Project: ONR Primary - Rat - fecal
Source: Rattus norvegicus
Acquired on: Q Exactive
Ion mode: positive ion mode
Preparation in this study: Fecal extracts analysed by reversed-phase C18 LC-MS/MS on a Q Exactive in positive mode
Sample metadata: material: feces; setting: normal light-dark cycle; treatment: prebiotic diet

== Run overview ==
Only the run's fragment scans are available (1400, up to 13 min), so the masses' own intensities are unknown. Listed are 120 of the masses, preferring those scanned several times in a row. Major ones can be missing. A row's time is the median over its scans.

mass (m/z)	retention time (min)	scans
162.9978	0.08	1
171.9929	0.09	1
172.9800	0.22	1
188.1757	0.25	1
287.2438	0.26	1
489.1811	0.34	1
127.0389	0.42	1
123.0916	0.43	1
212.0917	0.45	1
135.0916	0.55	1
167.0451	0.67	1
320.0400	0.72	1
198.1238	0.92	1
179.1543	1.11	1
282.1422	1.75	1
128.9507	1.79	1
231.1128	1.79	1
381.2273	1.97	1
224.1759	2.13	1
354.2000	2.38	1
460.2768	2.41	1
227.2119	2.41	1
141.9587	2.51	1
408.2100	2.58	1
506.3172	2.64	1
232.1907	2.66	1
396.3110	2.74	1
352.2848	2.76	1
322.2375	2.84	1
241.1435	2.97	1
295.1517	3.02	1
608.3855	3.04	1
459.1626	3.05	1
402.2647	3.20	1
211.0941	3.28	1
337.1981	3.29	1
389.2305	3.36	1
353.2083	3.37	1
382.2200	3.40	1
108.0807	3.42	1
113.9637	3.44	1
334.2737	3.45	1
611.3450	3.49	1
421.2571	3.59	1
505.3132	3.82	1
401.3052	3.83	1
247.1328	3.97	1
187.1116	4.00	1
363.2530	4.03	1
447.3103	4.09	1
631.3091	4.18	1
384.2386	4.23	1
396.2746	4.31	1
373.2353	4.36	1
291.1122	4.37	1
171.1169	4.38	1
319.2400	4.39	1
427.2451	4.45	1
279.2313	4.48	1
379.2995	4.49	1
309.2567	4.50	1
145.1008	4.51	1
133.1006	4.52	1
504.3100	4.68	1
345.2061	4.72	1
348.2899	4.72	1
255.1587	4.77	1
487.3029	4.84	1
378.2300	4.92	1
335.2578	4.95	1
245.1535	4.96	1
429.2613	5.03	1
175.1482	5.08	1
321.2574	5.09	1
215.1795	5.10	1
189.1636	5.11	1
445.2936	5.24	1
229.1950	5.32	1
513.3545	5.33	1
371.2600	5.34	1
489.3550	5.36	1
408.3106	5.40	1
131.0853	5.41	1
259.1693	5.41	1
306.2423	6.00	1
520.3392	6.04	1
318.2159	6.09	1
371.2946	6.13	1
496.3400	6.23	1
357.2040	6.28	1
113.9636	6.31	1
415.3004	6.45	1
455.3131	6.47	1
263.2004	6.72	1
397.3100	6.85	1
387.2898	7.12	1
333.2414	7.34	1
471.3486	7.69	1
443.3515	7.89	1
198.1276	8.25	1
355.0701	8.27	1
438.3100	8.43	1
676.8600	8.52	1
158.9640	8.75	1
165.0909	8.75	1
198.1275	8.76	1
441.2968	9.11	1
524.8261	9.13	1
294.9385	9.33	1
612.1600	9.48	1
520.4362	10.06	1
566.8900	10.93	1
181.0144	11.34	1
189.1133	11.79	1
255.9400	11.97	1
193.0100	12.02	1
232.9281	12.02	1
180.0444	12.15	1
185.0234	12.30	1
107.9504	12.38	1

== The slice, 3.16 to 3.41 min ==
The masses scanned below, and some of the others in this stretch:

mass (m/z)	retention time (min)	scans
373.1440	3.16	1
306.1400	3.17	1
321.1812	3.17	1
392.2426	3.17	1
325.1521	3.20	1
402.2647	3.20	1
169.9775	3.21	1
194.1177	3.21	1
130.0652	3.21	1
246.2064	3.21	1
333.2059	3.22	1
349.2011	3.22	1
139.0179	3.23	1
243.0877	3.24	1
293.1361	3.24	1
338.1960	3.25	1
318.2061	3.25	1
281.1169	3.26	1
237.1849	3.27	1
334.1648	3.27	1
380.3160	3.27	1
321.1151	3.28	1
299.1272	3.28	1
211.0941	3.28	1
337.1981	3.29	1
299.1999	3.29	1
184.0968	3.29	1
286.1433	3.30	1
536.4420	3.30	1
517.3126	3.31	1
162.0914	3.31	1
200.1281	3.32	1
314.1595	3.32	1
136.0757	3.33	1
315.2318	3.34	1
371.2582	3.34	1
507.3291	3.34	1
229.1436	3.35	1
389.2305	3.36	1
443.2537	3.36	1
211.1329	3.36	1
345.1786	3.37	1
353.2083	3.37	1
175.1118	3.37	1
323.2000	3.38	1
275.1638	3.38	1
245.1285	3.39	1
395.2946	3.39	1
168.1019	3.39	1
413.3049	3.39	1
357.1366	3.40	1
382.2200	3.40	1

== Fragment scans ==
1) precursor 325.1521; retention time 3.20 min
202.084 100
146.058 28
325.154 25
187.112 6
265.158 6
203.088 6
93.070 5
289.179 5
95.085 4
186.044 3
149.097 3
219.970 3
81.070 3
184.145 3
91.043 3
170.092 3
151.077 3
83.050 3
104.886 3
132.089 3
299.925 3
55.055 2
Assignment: Ion formula probably C17H22N2NaO3+. A better scan would help confirm this. (p = 0.73).
Annotated peaks: 93.070: C7H9+ | 146.058: C7H9NNaO+ | 187.112: C13H15O+ | 202.084: C10H13NNaO2+ | 325.154: C17H22N2NaO3+ (precursor)

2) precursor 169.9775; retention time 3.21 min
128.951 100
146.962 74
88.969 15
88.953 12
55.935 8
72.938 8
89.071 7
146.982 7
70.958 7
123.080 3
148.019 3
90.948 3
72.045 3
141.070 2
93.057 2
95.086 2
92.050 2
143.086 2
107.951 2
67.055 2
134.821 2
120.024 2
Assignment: Reads as inorganic or metal-containing ion. (p = 0.80)

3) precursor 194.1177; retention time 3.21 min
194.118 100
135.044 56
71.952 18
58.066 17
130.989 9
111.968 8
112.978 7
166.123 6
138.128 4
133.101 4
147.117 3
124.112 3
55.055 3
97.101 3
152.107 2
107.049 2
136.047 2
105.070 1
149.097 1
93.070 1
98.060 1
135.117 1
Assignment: Likely formula C11H16NO2 ([M]+, ion C11H16NO2+). (p = 0.78).
Candidates for C11H16NO2 [M]+, with the chance of each: 48% (4-carboxyphenyl)methyl-trimethylazanium, C[N+](C)(C)Cc1ccc(C(=O)O)cc1 | 3% (3-carboxyphenyl)methyl-trimethylazanium, C[N+](C)(C)Cc1cccc(C(=O)O)c1 | 49% not listed
Annotated peaks: 55.055: C4H7+ | 58.066: C3H8N+ | 97.101: C7H13+ (C4H3NO2 lost) | 124.112: C8H14N+ (C3H2O2 lost) | 133.101: C10H13+ (CH3NO2 lost) | 135.044: C8H7O2+ (C3H9N lost) | 138.128: C9H16N+ (C2O2 lost) | 166.123: C10H16NO+ (CO lost) | 194.118: C11H16NO2+ (precursor)

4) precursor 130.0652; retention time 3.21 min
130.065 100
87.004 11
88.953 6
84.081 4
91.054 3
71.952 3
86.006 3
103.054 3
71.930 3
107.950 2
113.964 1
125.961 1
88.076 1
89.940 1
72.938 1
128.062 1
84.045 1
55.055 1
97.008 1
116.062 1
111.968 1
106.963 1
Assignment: Ion formula probably C9H8N+. The call may need more than this one scan.

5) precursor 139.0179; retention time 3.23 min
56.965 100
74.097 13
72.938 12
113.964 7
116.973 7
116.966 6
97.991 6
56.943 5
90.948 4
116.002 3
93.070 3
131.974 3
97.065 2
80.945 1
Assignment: Reads as inorganic or metal-containing ion. (p = 0.80)

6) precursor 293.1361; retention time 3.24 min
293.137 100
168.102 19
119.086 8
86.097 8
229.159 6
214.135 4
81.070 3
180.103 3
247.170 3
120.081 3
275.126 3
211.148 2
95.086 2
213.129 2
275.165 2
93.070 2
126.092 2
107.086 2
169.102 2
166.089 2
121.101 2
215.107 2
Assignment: Mass differences fit H2O to 275.126. Fragments with one fitting formula: 169.102 C13H13+, 168.102 C9H14NO2+, 126.092 C7H12NO+, 121.101 C9H13+, 120.081 C8H10N+, 119.086 C9H11+, 107.086 C8H11+, 95.086 C7H11+, 93.070 C7H9+, 86.097 C5H12N+, 81.070 C6H9+. Formula: undetermined. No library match.

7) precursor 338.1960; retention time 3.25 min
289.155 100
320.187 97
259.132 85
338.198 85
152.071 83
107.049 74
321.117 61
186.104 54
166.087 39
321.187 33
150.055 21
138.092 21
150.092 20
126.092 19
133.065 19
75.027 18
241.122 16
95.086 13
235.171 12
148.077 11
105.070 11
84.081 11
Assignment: Ion formula probably C18H28NO5+. (p = 0.79).
Annotated peaks: 84.081: C5H10N+ | 95.086: C7H11+ | 105.070: C8H9+ | 107.049: C7H7O+ | 126.092: C7H12NO+ | 133.065: C9H9O+ | 138.092: C8H12NO+ | 150.055: C8H8NO2+ | 150.092: C9H12NO+ | 152.071: C8H10NO2+ | 166.087: C9H12NO2+ | 186.104: C13H14O+• | 241.122: C16H17O2+ | 320.187: C18H26NO4+ (H2O lost) | 338.198: C18H28NO5+ (precursor)

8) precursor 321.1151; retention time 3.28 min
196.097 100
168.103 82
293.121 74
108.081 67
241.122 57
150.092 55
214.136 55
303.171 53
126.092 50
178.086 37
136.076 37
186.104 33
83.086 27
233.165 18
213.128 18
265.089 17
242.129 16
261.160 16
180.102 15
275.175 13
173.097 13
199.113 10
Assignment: Mass differences fit CO to 293.121. Fragments with one fitting formula: 108.081 C7H10N+, 83.086 C6H11+. Formula: undetermined. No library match.

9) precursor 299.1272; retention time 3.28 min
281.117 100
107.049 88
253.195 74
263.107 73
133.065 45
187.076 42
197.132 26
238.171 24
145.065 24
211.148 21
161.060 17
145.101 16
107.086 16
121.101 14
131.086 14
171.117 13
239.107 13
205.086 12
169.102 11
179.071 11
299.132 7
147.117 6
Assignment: Tentatively Enterolactone, O=C1OCC(Cc2cccc(O)c2)C1Cc1cccc(O)c1 or a related isomer (C18H18O4, [M+H]+). (p = 0.65). Likely class: Furanoid lignans.
Candidates for C18H18O4 [M+H]+, with the chance of each: 31% Enterolactone, O=C1OCC(Cc2cccc(O)c2)C1Cc1cccc(O)c1 | 3% 4,5-bis[(3-hydroxyphenyl)methyl]oxolan-3-one, O=C1COC(Cc2cccc(O)c2)C1Cc1cccc(O)c1 | 66% not listed
Annotated peaks: 107.049: C7H7O+ | 107.086: C8H11+ | 121.101: C9H13+ | 131.086: C10H11+ | 133.065: C9H9O+ | 145.065: C10H9O+ | 145.101: C11H13+ | 147.117: C11H15+ | 161.060: C10H9O2+ | 169.102: C13H13+ | 171.117: C13H15+ | 179.071: C10H11O3+ | 187.076: C12H11O2+ | 197.132: C15H17+ | 205.086: C12H13O3+ (C6H6O lost) | 211.148: C16H19+ (C2O4 lost) | 239.107: C16H15O2+ (C2H4O2 lost) | 263.107: C18H15O2+ (2 H2O lost) | 281.117: C18H17O3+ (H2O lost) | 299.132: C18H19O4+ (precursor)

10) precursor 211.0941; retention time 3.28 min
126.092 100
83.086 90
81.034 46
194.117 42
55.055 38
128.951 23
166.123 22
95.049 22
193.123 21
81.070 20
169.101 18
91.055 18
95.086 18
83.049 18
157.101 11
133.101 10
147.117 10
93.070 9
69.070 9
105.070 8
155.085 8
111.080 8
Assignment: Ion formula probably C9H16NaO4+. (p = 0.76).
Annotated peaks: 55.055: C4H7+ | 69.070: C5H9+ | 81.034: C5H5O+ | 81.070: C6H9+ | 83.049: C5H7O+ | 83.086: C6H11+ | 91.055: C7H7+ | 93.070: C7H9+ | 95.049: C6H7O+ | 95.086: C7H11+ | 105.070: C8H9+ | 111.080: C7H11O+

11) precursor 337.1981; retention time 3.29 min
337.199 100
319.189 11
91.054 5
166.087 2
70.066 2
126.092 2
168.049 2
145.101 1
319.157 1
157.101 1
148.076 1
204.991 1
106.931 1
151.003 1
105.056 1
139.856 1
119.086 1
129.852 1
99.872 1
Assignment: Fragments with one fitting formula: 157.101 C12H13+, 145.101 C11H13+, 126.092 C7H12NO+, 119.086 C9H11+, 91.054 C7H7+, 70.066 C4H8N+. Formula: undetermined. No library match.

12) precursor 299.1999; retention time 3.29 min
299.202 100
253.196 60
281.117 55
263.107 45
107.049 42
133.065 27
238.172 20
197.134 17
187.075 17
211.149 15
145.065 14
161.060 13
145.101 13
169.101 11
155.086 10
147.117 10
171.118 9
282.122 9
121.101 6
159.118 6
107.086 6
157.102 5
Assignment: Ion formula probably C20H27O2+. (p = 0.50).
Annotated peaks: 107.049: C7H7O+ | 107.086: C8H11+ | 121.101: C9H13+ | 133.065: C9H9O+ | 145.065: C10H9O+ | 145.101: C11H13+ | 147.117: C11H15+ | 155.086: C12H11+ | 157.102: C12H13+ | 159.118: C12H15+ | 161.060: C10H9O2+ | 169.101: C13H13+ | 171.118: C13H15+ | 187.075: C12H11O2+ | 197.134: C15H17+ | 211.149: C16H19+ (C4H8O2 lost) | 238.172: C18H22+• | 253.196: C19H25+ (CH2O2 lost) | 299.202: C20H27O2+ (precursor)

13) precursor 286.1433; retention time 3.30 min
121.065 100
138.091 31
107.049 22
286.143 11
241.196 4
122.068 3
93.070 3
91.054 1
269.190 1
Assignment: [M+H]+ of C17H19NO3, probably 3-(4-hydroxyphenyl)-N-[2-(4-hydroxyphenyl)ethyl]propanamide, O=C(CCc1ccc(O)cc1)NCCc1ccc(O)cc1. (p = 0.72). Likely class: Phenols.
Candidates for C17H19NO3 [M+H]+, with the chance of each: 72% 3-(4-hydroxyphenyl)-N-[2-(4-hydroxyphenyl)ethyl]propanamide, O=C(CCc1ccc(O)cc1)NCCc1ccc(O)cc1 | 28% not listed
Annotated peaks: 107.049: C7H7O+ hydroxybenzyl | 121.065: C8H9O+ from *CCc1ccc(O)cc1 | 138.091: C8H12NO+ from *NCCc1ccc(O)cc1 | 286.143: C17H20NO3+ (precursor)

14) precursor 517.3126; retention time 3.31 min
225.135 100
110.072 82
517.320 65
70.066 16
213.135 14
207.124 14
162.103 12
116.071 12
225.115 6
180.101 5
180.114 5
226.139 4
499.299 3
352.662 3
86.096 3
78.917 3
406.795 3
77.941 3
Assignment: Fragments with one fitting formula: 162.103 C9H12N3+, 116.071 C5H10NO2+, 110.072 C5H8N3+, 70.066 C4H8N+. Ranked ion formulas (unconfirmed): C26H41N6O5+, score 0.12. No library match.

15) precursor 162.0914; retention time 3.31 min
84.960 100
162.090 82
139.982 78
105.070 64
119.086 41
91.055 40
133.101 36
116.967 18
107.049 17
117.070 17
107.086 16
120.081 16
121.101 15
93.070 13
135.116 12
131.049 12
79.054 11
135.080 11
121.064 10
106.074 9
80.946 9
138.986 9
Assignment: Ion formula C10H12NO+; adduct and structure open.

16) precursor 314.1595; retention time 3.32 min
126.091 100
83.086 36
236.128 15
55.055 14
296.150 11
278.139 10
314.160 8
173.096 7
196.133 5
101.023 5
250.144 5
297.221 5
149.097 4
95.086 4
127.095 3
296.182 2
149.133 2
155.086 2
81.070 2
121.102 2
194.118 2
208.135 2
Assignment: Ion formula C15H24NO6+; adduct and structure open. A better scan would help confirm this. (p = 0.93).
Annotated peaks: 55.055: C4H7+ | 83.086: C6H11+ | 101.023: C4H5O3+ | 126.091: C7H12NO+ | 173.096: C12H13O+ | 196.133: C11H18NO2+ | 236.128: C13H18NO3+ (C2H6O3 lost) | 250.144: C14H20NO3+ (CH2O2 + H2O lost) | 278.139: C15H20NO4+ (2 H2O lost) | 296.150: C15H22NO5+ (H2O lost) | 314.160: C15H24NO6+ (precursor)

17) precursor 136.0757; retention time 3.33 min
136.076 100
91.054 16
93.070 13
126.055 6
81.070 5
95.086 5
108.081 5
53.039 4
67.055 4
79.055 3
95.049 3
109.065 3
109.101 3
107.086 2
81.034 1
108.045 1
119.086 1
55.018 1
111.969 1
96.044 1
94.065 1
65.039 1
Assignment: Ion formula C8H10NO+; adduct and structure open. (p = 1.00).
Annotated peaks: 53.039: C4H5+ (C4H5NO lost) | 55.018: C3H3O+ (C5H7N lost) | 67.055: C5H7+ (C3H3NO lost) | 79.055: C6H7+ (C2H3NO lost) | 81.034: C5H5O+ (C3H5N lost) | 81.070: C6H9+ (C2HNO lost) | 91.054: C7H7+ (CH3NO lost) | 93.070: C7H9+ (HNCO lost) | 95.049: C6H7O+ (C2H3N lost) | 108.045: C6H6NO+ (C2H4 lost) | 108.081: C7H10N+ (CO lost) | 109.065: C7H9O+ (HCN lost) | 136.076: C8H10NO+ (precursor)

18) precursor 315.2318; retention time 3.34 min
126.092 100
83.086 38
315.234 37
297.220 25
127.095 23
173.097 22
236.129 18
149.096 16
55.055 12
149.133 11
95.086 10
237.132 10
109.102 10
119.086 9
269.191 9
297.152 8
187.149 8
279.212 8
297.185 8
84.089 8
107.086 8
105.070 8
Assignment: Ion formula probably C21H31O2+.

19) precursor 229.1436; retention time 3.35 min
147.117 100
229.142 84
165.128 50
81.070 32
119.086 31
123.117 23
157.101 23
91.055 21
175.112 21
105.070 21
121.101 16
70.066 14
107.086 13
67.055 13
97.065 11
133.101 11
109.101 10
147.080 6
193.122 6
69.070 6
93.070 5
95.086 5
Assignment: Mass differences fit 3 H2O to 175.112, CH2O2 + H2O to 165.128. Fragments with one fitting formula: 165.128 C11H17O+, 123.117 C9H15+, 121.101 C9H13+, 109.101 C8H13+, 107.086 C8H11+, 97.065 C6H9O+, 95.086 C7H11+, 93.070 C7H9+, 81.070 C6H9+, 70.066 C4H8N+, 69.070 C5H9+, 67.055 C5H7+. Formula: undetermined. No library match.

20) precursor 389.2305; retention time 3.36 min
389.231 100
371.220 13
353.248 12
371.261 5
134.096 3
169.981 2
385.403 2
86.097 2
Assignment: Mass differences fit H2O to 371.220. Fragments with one fitting formula: 134.096 C9H12N+, 86.097 C5H12N+. Formula: undetermined. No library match.

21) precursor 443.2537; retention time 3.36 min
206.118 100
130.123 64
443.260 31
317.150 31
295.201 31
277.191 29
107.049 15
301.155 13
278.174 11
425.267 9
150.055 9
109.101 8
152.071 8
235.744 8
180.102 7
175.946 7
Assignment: Likely formula C25H34N2O5 ([M+H]+, ion C25H35N2O5+). (p = 0.77).
Candidates for C25H34N2O5 [M+H]+, with the chance of each: 18% O=C(CCc1ccc(O)cc1)NCCCN(CCCCO)C(=O)CCc1ccc(O)cc1 (in silico) | 82% not listed
Annotated peaks: 107.049: C7H7O+ | 109.101: C8H13+ | 130.123: C7H16NO+ | 150.055: C8H8NO2+ | 152.071: C8H10NO2+ | 180.102: C10H14NO2+ | 206.118: C12H16NO2+ | 277.191: C16H25N2O2+ | 278.174: C16H24NO3+ | 301.155: C17H21N2O3+ | 317.150: C17H21N2O4+

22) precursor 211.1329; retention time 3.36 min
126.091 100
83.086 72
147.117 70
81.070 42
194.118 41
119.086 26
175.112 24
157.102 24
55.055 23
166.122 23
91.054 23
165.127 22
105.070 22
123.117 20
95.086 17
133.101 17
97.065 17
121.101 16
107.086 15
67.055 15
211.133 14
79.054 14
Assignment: Ion formula C12H19O3+; adduct and structure open. (p = 1.00).
Annotated peaks: 55.055: C4H7+ | 67.055: C5H7+ | 79.054: C6H7+ | 81.070: C6H9+ | 83.086: C6H11+ | 91.054: C7H7+ | 95.086: C7H11+ | 97.065: C6H9O+ | 105.070: C8H9+ | 107.086: C8H11+ | 119.086: C9H11+ (C3H8O3 lost) | 121.101: C9H13+ (C3H6O3 lost) | 123.117: C9H15+ (C3H4O3 lost) | 133.101: C10H13+ (C2H6O3 lost) | 147.117: C11H15+ (CH2O2 + H2O lost) | 157.102: C12H13+ (3 H2O lost) | 165.127: C11H17O+ (CH2O2 lost) | 175.112: C12H15O+ (2 H2O lost) | 211.133: C12H19O3+ (precursor)

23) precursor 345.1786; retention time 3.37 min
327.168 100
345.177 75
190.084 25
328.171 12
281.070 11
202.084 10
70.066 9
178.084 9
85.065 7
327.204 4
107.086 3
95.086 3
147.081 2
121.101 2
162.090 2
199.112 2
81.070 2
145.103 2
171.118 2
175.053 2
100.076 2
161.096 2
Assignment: Mass differences fit H2O to 327.168. Fragments with one fitting formula: 85.065 C5H9O+, 70.066 C4H8N+. Ranked ion formulas (unconfirmed): C17H26N2NaO4+, score 0.15. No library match.

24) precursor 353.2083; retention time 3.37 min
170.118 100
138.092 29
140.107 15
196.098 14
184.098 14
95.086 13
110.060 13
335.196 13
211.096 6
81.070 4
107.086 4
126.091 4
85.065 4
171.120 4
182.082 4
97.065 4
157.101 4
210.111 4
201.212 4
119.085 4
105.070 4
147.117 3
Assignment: Ranked ion formulas (unconfirmed): C18H29N2O5+, score 0.61. Under C18H29N2O5+: assigned product ions: 335.196 C18H27N2O4+, 211.096 C11H15O4+, 196.098 C10H14NO3+, 184.098 C9H14NO3+, 170.118 C9H16NO2+, 140.107 C8H14NO+, 138.092 C8H12NO+, 126.091 C7H12NO+, 110.060 C6H8NO+, 107.086 C8H11+, 95.086 C7H11+, 85.065 C5H9O+, 81.070 C6H9+. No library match.

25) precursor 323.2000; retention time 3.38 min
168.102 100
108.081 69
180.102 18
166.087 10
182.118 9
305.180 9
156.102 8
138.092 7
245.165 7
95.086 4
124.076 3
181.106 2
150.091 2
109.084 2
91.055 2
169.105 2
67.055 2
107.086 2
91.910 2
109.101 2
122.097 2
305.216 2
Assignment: Fragments with one fitting formula: 108.081 C7H10N+. Formula: undetermined. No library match.

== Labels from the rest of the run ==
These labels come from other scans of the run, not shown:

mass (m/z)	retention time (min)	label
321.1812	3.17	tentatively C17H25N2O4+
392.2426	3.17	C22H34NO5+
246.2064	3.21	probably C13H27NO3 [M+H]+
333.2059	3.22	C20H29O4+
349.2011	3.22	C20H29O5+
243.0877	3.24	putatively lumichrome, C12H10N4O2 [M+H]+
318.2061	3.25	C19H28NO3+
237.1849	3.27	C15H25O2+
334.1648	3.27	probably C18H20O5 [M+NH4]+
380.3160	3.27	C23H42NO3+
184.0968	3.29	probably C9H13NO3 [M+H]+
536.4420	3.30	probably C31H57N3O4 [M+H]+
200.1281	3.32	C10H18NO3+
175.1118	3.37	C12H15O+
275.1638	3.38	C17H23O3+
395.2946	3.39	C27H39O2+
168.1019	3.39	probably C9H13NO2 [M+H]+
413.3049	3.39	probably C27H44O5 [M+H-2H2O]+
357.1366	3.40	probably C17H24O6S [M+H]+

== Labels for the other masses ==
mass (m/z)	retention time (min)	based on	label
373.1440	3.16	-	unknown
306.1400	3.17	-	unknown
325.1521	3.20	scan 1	tentatively C17H22N2NaO3+
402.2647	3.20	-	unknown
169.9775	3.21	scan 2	probably an inorganic or metal-containing ion
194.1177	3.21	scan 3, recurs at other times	probably C11H16NO2 [M]+ (perhaps background, or a peak's tail)
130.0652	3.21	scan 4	tentatively C9H8N+
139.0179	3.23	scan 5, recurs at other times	probably an inorganic or metal-containing ion (perhaps background, or a peak's tail)
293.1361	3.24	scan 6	unknown
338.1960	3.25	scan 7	tentatively C18H28NO5+
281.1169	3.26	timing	probably [M+H-H2O]+ of the molecule that gives 299.1272 (tentatively Enterolactone or an isomer)
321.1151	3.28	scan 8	unknown
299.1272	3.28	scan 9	tentatively Enterolactone or an isomer, C18H18O4 [M+H]+
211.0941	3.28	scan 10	tentatively C9H16NaO4+
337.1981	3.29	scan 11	unknown
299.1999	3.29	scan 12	tentatively C20H27O2+
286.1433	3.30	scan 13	likely 3-(4-hydroxyphenyl)-N-[2-(4-hydroxyphenyl)ethyl]propanamide, C17H19NO3 [M+H]+
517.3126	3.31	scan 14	unknown
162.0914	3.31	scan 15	probably C10H12NO+
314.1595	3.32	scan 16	probably C15H24NO6+
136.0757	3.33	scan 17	C8H10NO+
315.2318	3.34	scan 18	tentatively C21H31O2+
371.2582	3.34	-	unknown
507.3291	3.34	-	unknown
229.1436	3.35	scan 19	unknown
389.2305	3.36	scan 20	unknown
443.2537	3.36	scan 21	probably C25H34N2O5 [M+H]+
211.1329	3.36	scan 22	C12H19O3+
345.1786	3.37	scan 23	unknown
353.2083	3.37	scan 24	unknown
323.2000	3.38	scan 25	unknown
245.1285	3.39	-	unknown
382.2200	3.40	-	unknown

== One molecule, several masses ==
- At 3.28 min, 2 masses probably come from one molecule, tentatively Enterolactone or an isomer (C18H18O4): 299.1272 [M+H]+ and 281.1169 [M+H-H2O]+.